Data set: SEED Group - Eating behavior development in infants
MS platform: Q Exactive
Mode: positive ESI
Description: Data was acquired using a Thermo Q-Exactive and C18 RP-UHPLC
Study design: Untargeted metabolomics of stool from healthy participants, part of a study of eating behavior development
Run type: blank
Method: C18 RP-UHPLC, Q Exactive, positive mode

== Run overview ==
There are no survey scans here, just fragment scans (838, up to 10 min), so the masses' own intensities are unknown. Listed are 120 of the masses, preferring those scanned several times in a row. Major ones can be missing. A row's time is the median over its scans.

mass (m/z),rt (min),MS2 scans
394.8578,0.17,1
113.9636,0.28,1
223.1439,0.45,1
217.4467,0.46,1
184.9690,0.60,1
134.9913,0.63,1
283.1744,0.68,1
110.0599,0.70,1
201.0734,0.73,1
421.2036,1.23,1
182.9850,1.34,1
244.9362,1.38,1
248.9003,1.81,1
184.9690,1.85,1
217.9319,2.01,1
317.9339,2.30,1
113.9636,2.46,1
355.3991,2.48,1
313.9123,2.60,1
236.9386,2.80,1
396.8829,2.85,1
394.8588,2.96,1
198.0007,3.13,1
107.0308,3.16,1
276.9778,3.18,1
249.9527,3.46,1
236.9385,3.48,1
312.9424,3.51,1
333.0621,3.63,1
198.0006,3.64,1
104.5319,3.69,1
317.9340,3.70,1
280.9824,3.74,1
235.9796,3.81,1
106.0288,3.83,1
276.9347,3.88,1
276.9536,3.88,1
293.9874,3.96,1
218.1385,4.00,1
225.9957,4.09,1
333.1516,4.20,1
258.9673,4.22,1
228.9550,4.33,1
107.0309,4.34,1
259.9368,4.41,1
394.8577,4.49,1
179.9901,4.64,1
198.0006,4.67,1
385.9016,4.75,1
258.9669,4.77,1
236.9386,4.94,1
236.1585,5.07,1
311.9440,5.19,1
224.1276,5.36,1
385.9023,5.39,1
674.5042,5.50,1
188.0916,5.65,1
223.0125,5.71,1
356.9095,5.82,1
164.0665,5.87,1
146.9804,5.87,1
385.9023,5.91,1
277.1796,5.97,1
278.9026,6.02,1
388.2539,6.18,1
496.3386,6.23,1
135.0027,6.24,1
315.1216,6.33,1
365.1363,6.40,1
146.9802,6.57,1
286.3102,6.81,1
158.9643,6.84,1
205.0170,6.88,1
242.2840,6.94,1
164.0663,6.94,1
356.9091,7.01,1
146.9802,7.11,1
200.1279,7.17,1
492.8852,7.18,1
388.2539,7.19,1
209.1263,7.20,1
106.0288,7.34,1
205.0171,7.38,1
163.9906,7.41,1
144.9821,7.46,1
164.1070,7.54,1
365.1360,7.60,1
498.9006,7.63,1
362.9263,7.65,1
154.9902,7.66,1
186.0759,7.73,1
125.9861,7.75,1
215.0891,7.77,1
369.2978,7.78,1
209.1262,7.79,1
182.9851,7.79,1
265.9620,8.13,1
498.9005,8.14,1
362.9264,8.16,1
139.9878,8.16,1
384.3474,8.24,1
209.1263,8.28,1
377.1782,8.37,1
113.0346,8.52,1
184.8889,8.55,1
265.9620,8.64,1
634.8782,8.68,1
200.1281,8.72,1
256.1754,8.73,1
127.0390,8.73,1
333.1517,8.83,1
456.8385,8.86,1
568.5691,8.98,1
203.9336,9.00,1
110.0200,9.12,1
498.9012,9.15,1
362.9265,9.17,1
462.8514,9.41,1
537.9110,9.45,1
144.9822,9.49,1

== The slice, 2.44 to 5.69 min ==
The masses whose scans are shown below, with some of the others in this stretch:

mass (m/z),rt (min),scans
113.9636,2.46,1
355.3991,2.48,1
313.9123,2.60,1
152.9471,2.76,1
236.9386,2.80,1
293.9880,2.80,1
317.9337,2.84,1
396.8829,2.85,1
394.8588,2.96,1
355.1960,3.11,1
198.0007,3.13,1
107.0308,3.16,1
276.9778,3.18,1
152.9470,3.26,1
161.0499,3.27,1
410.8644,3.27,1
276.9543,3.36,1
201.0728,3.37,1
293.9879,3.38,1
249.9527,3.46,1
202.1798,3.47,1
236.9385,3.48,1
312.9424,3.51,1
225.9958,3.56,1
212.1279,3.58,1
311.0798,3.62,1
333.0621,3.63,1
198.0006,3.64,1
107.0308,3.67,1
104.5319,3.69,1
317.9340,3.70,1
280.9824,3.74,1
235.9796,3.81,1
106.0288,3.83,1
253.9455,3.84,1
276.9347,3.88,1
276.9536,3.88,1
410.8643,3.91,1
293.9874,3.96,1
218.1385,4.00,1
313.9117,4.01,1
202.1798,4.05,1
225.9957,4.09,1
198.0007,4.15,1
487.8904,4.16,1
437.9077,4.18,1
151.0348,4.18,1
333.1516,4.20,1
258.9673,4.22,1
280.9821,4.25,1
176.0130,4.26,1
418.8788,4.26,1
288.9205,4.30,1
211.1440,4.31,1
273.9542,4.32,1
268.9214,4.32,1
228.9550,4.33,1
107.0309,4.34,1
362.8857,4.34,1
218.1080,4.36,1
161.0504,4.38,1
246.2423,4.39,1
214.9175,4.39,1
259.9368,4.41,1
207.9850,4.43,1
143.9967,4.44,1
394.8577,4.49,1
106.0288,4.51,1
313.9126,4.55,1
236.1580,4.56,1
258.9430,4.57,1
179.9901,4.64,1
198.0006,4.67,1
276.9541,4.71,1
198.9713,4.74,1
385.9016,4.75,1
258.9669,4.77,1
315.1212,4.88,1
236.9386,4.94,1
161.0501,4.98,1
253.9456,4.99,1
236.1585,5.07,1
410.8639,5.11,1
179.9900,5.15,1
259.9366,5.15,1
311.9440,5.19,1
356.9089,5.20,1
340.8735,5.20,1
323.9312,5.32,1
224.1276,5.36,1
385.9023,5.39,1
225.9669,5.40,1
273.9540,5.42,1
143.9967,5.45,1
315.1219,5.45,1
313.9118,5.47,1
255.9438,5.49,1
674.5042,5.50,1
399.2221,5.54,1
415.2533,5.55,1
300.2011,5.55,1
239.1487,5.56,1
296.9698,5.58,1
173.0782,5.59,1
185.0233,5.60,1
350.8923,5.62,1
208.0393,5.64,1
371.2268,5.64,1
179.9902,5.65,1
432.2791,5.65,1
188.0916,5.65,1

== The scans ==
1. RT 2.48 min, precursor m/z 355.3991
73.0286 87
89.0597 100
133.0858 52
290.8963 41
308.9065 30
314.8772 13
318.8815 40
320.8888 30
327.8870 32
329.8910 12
By mass alone: 89.0597 C4H9O2+, 73.0286 C3H5O2+. Possible markers: 89.0597 (polyethylene glycol unit). Formula: undetermined. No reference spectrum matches.

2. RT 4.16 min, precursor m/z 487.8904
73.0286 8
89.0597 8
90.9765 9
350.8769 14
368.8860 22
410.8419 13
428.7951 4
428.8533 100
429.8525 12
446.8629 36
Likely inorganic or metal-containing ion. Confidence 0.80.

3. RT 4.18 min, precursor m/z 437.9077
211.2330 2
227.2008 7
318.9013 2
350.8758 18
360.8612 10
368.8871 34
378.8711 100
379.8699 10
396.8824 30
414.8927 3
Likely inorganic or metal-containing ion. Confidence 0.80.

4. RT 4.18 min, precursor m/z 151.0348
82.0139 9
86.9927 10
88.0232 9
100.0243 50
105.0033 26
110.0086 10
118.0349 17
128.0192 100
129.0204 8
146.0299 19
Likely magnesium adduct ion: MgC5H7N2O2+. This scan alone may not settle the call. Confidence 0.76.

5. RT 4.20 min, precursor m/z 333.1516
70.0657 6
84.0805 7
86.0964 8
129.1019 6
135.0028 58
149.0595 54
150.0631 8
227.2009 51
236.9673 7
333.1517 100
By mass alone: 86.0964 C5H12N+, 84.0805 C5H10N+, 70.0657 C4H8N+. Formula: undetermined. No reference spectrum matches.

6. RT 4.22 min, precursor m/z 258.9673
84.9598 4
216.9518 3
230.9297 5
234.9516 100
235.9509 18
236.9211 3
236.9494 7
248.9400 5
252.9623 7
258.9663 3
Likely inorganic or metal-containing ion. Confidence 0.80.

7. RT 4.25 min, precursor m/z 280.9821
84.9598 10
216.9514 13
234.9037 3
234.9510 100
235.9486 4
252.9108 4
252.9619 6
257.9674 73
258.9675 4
Likely inorganic or metal-containing ion. Confidence 0.80.

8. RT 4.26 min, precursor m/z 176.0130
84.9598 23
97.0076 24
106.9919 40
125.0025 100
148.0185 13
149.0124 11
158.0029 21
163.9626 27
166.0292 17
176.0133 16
Likely calcium adduct ion: CaC6H6N3O+. Confidence 0.83.

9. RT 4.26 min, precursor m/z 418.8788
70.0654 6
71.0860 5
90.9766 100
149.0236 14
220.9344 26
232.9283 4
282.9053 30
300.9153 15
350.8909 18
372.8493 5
Likely inorganic or metal-containing ion. Confidence 0.80.

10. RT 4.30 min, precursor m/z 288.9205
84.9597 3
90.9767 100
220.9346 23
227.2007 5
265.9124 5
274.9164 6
Likely inorganic or metal-containing ion. Confidence 0.80.

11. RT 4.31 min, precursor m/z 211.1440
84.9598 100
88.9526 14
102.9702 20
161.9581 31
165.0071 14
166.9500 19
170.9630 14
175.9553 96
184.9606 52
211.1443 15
Tentative composition C11H19N2O2+. Another ion of the same compound would help confirm this. Some main peaks are unassigned, so the spectrum may be mixed.

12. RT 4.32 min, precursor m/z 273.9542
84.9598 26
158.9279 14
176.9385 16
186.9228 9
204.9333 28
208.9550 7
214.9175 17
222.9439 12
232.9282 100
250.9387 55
Likely inorganic or metal-containing ion. Confidence 0.80.

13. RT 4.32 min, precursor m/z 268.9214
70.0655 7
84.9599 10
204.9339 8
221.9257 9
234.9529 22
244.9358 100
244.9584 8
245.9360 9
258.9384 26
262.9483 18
Likely inorganic or metal-containing ion. Confidence 0.80.

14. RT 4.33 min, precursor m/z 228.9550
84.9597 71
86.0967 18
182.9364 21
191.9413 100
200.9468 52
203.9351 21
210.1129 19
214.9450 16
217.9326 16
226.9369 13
Likely inorganic or metal-containing ion. Confidence 0.80.

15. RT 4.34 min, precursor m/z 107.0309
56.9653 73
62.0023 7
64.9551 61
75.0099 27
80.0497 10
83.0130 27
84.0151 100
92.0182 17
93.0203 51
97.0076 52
Formula: undetermined. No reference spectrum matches.

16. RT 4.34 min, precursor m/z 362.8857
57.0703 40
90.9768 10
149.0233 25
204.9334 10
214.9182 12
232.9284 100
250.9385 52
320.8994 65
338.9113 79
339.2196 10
Likely inorganic or metal-containing ion. Confidence 0.80.

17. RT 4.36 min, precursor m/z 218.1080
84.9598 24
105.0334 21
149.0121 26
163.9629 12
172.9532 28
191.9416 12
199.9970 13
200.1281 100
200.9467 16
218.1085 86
Formula: undetermined. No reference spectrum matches.

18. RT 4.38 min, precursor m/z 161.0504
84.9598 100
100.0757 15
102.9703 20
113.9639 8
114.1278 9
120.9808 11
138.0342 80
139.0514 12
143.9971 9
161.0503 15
By mass alone: 100.0757 C5H10NO+. Formula: undetermined. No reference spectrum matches.

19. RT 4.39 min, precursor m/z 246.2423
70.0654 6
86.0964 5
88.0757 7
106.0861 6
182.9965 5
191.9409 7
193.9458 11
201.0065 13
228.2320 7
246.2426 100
The ion is C14H32NO2+.

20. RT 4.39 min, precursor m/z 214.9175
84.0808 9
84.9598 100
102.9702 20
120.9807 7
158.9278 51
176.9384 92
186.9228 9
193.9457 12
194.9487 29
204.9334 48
Likely inorganic or metal-containing ion. Confidence 0.80.

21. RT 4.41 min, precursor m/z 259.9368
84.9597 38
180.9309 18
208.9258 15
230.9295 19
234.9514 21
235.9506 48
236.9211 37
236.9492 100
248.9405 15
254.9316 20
Likely inorganic or metal-containing ion. Confidence 0.80.

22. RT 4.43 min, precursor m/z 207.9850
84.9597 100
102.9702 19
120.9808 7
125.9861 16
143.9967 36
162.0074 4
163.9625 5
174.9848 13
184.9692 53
Likely inorganic or metal-containing ion. Confidence 0.80.

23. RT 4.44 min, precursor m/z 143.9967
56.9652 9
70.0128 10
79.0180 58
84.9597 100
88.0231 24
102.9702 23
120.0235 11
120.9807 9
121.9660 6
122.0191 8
Likely inorganic or metal-containing ion. This scan alone may not settle the call. Confidence 0.78.

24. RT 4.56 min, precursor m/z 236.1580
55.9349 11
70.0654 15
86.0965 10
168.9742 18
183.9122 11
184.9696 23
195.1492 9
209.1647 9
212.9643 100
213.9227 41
Formula: undetermined. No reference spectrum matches.

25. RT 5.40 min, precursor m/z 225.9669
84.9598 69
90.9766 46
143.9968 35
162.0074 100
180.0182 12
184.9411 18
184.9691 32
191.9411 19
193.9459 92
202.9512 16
Likely inorganic or metal-containing ion. Confidence 0.80.

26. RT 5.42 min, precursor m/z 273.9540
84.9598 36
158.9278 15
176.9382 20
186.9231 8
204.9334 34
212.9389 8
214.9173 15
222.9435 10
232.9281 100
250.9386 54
Likely inorganic or metal-containing ion. Confidence 0.80.

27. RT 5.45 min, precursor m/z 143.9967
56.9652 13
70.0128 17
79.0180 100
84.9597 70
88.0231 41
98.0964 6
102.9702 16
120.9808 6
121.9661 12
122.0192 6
By mass alone: 79.0180 C5H3O+. Formula: undetermined. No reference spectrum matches.

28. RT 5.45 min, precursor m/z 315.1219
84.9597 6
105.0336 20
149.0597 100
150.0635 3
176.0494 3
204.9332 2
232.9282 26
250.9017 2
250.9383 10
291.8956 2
Tentative composition C18H19O5+. Another ion of the same compound would help confirm this. Confidence 0.68.
Annotated peaks: 105.0336 C7H5O+ | 149.0597 C9H9O2+

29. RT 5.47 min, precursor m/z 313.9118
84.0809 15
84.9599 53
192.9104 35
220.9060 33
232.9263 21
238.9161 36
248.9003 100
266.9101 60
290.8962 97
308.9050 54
Likely inorganic or metal-containing ion. Confidence 0.80.

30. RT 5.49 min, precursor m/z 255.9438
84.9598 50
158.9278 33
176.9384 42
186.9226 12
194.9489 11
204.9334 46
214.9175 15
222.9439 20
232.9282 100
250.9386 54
Likely inorganic or metal-containing ion. Confidence 0.80.

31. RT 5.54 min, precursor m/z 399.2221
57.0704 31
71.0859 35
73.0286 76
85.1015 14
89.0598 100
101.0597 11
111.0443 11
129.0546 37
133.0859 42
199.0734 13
Tentative composition C17H35O10+. Confidence 0.63.
Chance of each structure for C17H34O10 [M+H]+: O=C(O)CCOCCOCCOCCOCCOCCOCCOCCO: 36% | not listed: 64%
Annotated peaks: 57.0704 C4H9+ | 71.0859 C5H11+ | 73.0286 C3H5O2+ | 85.1015 C6H13+ | 89.0598 C4H9O2+ | 101.0597 C5H9O2+ | 111.0443 C6H7O2+ | 129.0546 C6H9O3+ | 133.0859 C6H13O3+

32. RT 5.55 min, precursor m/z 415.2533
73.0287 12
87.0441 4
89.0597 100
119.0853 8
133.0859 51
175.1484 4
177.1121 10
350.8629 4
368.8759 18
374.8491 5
[M+H]+ of C18H38O10; best candidate, uncertain: Nonaethylene glycol, OCCOCCOCCOCCOCCOCCOCCOCCOCCO. Confidence 0.60.
Chance of each structure for C18H38O10 [M+H]+: Nonaethylene glycol, OCCOCCOCCOCCOCCOCCOCCOCCOCCO: 60% | not listed: 40%
Annotated peaks: 73.0287 C3H5O2+ | 87.0441 C4H7O2+ | 89.0597 C4H9O2+ | 119.0853 C9H11+ | 133.0859 C6H13O3+ | 175.1484 C13H19+ | 177.1121 C8H17O4+

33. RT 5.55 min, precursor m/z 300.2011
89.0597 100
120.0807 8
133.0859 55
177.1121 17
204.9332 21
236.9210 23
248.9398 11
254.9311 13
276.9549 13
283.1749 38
[M+NH4]+ of C12H26O7, probably Hexaethylene glycol, OCCOCCOCCOCCOCCOCCO. Confidence 0.81.
Chance of each structure for C12H26O7 [M+NH4]+: Hexaethylene glycol, OCCOCCOCCOCCOCCOCCO: 81% | not listed: 19%
Annotated peaks: 89.0597 C4H9O2+ from *CCOCCO | 133.0859 C6H13O3+ from *CCOCCOCCO | 283.1749 C12H27O7+ (NH3 lost)

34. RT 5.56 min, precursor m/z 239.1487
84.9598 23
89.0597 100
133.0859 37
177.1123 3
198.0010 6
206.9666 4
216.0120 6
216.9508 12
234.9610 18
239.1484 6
[M+H]+ of C10H22O6, probably pentaethylene glycol, OCCOCCOCCOCCOCCO. Confidence 0.87.
Chance of each structure for C10H22O6 [M+H]+: pentaethylene glycol, OCCOCCOCCOCCOCCO: 87% | not listed: 13%
Annotated peaks: 89.0597 C4H9O2+ from *CCOCCO | 133.0859 C6H13O3+ from *CCOCCOCCO | 239.1484 C10H23O6+ precursor

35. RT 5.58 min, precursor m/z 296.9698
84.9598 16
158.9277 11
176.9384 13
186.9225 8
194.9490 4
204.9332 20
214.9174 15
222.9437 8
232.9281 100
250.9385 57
Likely inorganic or metal-containing ion. Confidence 0.80.

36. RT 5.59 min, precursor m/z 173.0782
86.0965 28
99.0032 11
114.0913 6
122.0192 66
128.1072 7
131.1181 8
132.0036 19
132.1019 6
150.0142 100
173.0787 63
Formula: undetermined. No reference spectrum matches.

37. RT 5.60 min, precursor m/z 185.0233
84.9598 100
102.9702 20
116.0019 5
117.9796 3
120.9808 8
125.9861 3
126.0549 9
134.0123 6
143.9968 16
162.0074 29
Likely calcium adduct ion: CaC5H9N2O3+. Confidence 0.93.

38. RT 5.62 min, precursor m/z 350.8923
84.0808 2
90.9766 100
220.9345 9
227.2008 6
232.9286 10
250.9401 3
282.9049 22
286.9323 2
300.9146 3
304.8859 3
Likely inorganic or metal-containing ion. Confidence 0.80.

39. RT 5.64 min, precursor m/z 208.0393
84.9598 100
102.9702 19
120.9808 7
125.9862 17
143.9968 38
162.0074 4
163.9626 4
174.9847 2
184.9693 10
Likely calcium adduct ion: CaC7H10N3O2+. Confidence 0.80.

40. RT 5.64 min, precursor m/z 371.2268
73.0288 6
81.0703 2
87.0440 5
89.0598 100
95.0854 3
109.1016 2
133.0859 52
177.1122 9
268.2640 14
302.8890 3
[M+H]+ of C16H34O9, probably Octaethylene glycol, OCCOCCOCCOCCOCCOCCOCCOCCO. Confidence 0.90. Likely class: Organooxygen compounds.
Chance of each structure for C16H34O9 [M+H]+: Octaethylene glycol, OCCOCCOCCOCCOCCOCCOCCOCCO: 90% | not listed: 10%
Annotated peaks: 73.0288 C3H5O2+ | 87.0440 C4H7O2+ | 89.0598 C4H9O2+ from *CCOCCO | 133.0859 C6H13O3+ from *CCOCCOCCO | 177.1122 C8H17O4+ from *CCOCCOCCOCCO

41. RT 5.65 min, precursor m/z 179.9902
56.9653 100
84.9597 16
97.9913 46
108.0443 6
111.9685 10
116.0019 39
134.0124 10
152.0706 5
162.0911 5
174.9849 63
Likely calcium adduct ion: CaC5H6N3S+. Confidence 0.62.

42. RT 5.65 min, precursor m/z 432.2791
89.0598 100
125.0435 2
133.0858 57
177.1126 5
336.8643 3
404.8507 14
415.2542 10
[M+NH4]+ of C18H38O10, probably Nonaethylene glycol, OCCOCCOCCOCCOCCOCCOCCOCCOCCO. Confidence 0.86.
Chance of each structure for C18H38O10 [M+NH4]+: Nonaethylene glycol, OCCOCCOCCOCCOCCOCCOCCOCCOCCO: 86% | not listed: 14%
Annotated peaks: 89.0598 C4H9O2+ from *CCOCCO | 133.0858 C6H13O3+ from *CCOCCOCCO | 177.1126 C8H17O4+ from *CCOCCOCCOCCO | 415.2542 C18H39O10+ (NH3 lost)

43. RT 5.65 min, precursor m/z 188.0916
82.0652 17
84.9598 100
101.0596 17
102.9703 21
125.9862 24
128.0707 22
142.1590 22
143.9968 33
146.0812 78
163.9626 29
Tentative composition C8H14NO4+. Some main peaks are unassigned, so the spectrum may be mixed.

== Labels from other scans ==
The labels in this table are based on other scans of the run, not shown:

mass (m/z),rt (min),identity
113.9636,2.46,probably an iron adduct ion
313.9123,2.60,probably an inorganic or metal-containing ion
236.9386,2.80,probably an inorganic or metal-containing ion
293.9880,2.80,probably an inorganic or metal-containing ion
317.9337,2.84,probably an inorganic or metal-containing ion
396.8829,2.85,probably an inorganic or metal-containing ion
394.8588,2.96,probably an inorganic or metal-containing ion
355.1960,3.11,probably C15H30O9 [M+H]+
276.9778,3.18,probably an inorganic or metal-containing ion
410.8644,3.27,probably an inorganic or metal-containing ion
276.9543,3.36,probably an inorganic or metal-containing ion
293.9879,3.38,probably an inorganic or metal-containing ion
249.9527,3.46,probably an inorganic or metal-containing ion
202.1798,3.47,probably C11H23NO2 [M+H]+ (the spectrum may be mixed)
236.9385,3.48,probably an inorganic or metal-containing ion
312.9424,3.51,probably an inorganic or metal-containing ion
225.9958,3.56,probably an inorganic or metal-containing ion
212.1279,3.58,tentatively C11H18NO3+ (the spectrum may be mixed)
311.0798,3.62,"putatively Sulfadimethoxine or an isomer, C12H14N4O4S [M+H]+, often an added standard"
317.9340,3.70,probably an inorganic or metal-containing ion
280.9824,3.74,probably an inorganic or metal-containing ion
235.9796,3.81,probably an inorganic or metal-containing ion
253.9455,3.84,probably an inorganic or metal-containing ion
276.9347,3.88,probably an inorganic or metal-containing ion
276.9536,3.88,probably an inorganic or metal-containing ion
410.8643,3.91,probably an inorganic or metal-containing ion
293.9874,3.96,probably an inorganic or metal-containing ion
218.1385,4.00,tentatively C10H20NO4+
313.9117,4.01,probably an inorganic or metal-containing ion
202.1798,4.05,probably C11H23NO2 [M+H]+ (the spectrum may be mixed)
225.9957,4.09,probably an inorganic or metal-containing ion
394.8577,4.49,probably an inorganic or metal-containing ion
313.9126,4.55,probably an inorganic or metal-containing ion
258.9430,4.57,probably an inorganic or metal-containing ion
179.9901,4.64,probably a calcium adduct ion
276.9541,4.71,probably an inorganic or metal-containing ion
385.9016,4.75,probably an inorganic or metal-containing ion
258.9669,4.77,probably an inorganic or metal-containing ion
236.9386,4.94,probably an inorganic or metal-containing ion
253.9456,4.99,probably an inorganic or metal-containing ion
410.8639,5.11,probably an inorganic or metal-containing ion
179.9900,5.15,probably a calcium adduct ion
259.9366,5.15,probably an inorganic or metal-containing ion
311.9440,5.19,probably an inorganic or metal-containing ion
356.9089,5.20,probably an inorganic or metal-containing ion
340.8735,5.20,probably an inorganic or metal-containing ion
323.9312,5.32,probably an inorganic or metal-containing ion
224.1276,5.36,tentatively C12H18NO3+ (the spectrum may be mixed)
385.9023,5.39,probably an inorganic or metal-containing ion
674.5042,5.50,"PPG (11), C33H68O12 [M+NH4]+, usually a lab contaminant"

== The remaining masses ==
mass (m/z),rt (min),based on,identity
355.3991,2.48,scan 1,unlabelled
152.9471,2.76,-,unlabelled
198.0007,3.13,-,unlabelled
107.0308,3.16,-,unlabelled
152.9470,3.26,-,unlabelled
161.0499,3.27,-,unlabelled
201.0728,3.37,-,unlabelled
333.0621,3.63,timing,"probably [M+Na]+ of the molecule that gives 311.0798 (putatively Sulfadimethoxine or an isomer), often an added standard"
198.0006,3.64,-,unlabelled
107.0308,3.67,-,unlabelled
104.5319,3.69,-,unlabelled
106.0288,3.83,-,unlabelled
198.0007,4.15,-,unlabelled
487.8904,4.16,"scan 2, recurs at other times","probably an inorganic or metal-containing ion (perhaps background, or a peak's tail)"
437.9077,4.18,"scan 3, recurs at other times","probably an inorganic or metal-containing ion (perhaps background, or a peak's tail)"
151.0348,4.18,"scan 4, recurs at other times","probably a magnesium adduct ion (perhaps background, or a peak's tail)"
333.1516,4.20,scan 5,unlabelled
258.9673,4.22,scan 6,probably an inorganic or metal-containing ion
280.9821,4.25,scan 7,probably an inorganic or metal-containing ion
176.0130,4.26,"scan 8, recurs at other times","probably a calcium adduct ion (perhaps background, or a peak's tail)"
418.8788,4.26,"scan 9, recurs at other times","probably an inorganic or metal-containing ion (perhaps background, or a peak's tail)"
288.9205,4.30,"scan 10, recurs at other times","probably an inorganic or metal-containing ion (perhaps background, or a peak's tail)"
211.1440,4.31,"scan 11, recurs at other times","tentatively C11H19N2O2+ (the spectrum may be mixed) (perhaps background, or a peak's tail)"
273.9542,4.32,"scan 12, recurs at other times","probably an inorganic or metal-containing ion (perhaps background, or a peak's tail)"
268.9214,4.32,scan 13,probably an inorganic or metal-containing ion
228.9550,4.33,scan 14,probably an inorganic or metal-containing ion
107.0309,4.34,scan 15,unlabelled
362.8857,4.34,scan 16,probably an inorganic or metal-containing ion
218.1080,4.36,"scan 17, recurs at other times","unlabelled (perhaps background, or a peak's tail)"
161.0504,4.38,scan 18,unlabelled
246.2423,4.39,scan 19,probably C14H32NO2+
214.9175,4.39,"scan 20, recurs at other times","probably an inorganic or metal-containing ion (perhaps background, or a peak's tail)"
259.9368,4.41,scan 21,probably an inorganic or metal-containing ion
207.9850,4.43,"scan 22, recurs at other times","probably an inorganic or metal-containing ion (perhaps background, or a peak's tail)"
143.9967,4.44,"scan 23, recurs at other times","probably an inorganic or metal-containing ion (perhaps background, or a peak's tail)"
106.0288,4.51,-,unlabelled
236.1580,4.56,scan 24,unlabelled
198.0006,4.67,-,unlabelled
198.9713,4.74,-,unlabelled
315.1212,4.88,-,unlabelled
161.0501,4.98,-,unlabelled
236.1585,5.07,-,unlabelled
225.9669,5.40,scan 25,probably an inorganic or metal-containing ion
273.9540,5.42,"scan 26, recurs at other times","probably an inorganic or metal-containing ion (perhaps background, or a peak's tail)"
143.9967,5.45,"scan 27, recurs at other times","unlabelled (perhaps background, or a peak's tail)"
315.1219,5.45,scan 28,tentatively C18H19O5+
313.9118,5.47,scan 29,probably an inorganic or metal-containing ion
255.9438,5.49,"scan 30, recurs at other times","probably an inorganic or metal-containing ion (perhaps background, or a peak's tail)"
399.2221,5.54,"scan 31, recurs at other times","tentatively C17H35O10+ (perhaps background, or a peak's tail)"
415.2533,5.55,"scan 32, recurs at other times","tentatively Nonaethylene glycol, C18H38O10 [M+H]+, usually a lab contaminant (perhaps background, or a peak's tail)"
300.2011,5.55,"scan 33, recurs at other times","likely Hexaethylene glycol, C12H26O7 [M+NH4]+, usually a lab contaminant (perhaps background, or a peak's tail)"
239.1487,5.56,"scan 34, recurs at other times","likely pentaethylene glycol, C10H22O6 [M+H]+, usually a lab contaminant (perhaps background, or a peak's tail)"
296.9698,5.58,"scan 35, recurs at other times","probably an inorganic or metal-containing ion (perhaps background, or a peak's tail)"
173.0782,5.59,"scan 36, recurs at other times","unlabelled (perhaps background, or a peak's tail)"
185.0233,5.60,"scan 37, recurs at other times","probably a calcium adduct ion (perhaps background, or a peak's tail)"
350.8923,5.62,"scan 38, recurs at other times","probably an inorganic or metal-containing ion (perhaps background, or a peak's tail)"
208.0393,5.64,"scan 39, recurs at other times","probably a calcium adduct ion (perhaps background, or a peak's tail)"
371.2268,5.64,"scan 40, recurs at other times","likely Octaethylene glycol, C16H34O9 [M+H]+, usually a lab contaminant (perhaps background, or a peak's tail)"
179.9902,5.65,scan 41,probably a calcium adduct ion
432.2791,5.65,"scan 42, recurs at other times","likely Nonaethylene glycol, C18H38O10 [M+NH4]+, usually a lab contaminant (perhaps background, or a peak's tail)"
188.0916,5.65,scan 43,tentatively C8H14NO4+ (the spectrum may be mixed)

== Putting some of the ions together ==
- At 3.62 min, 2 masses probably come from one molecule, putatively Sulfadimethoxine or an isomer (C12H14N4O4S), often an added standard: 311.0798 [M+H]+ and 333.0621 [M+Na]+.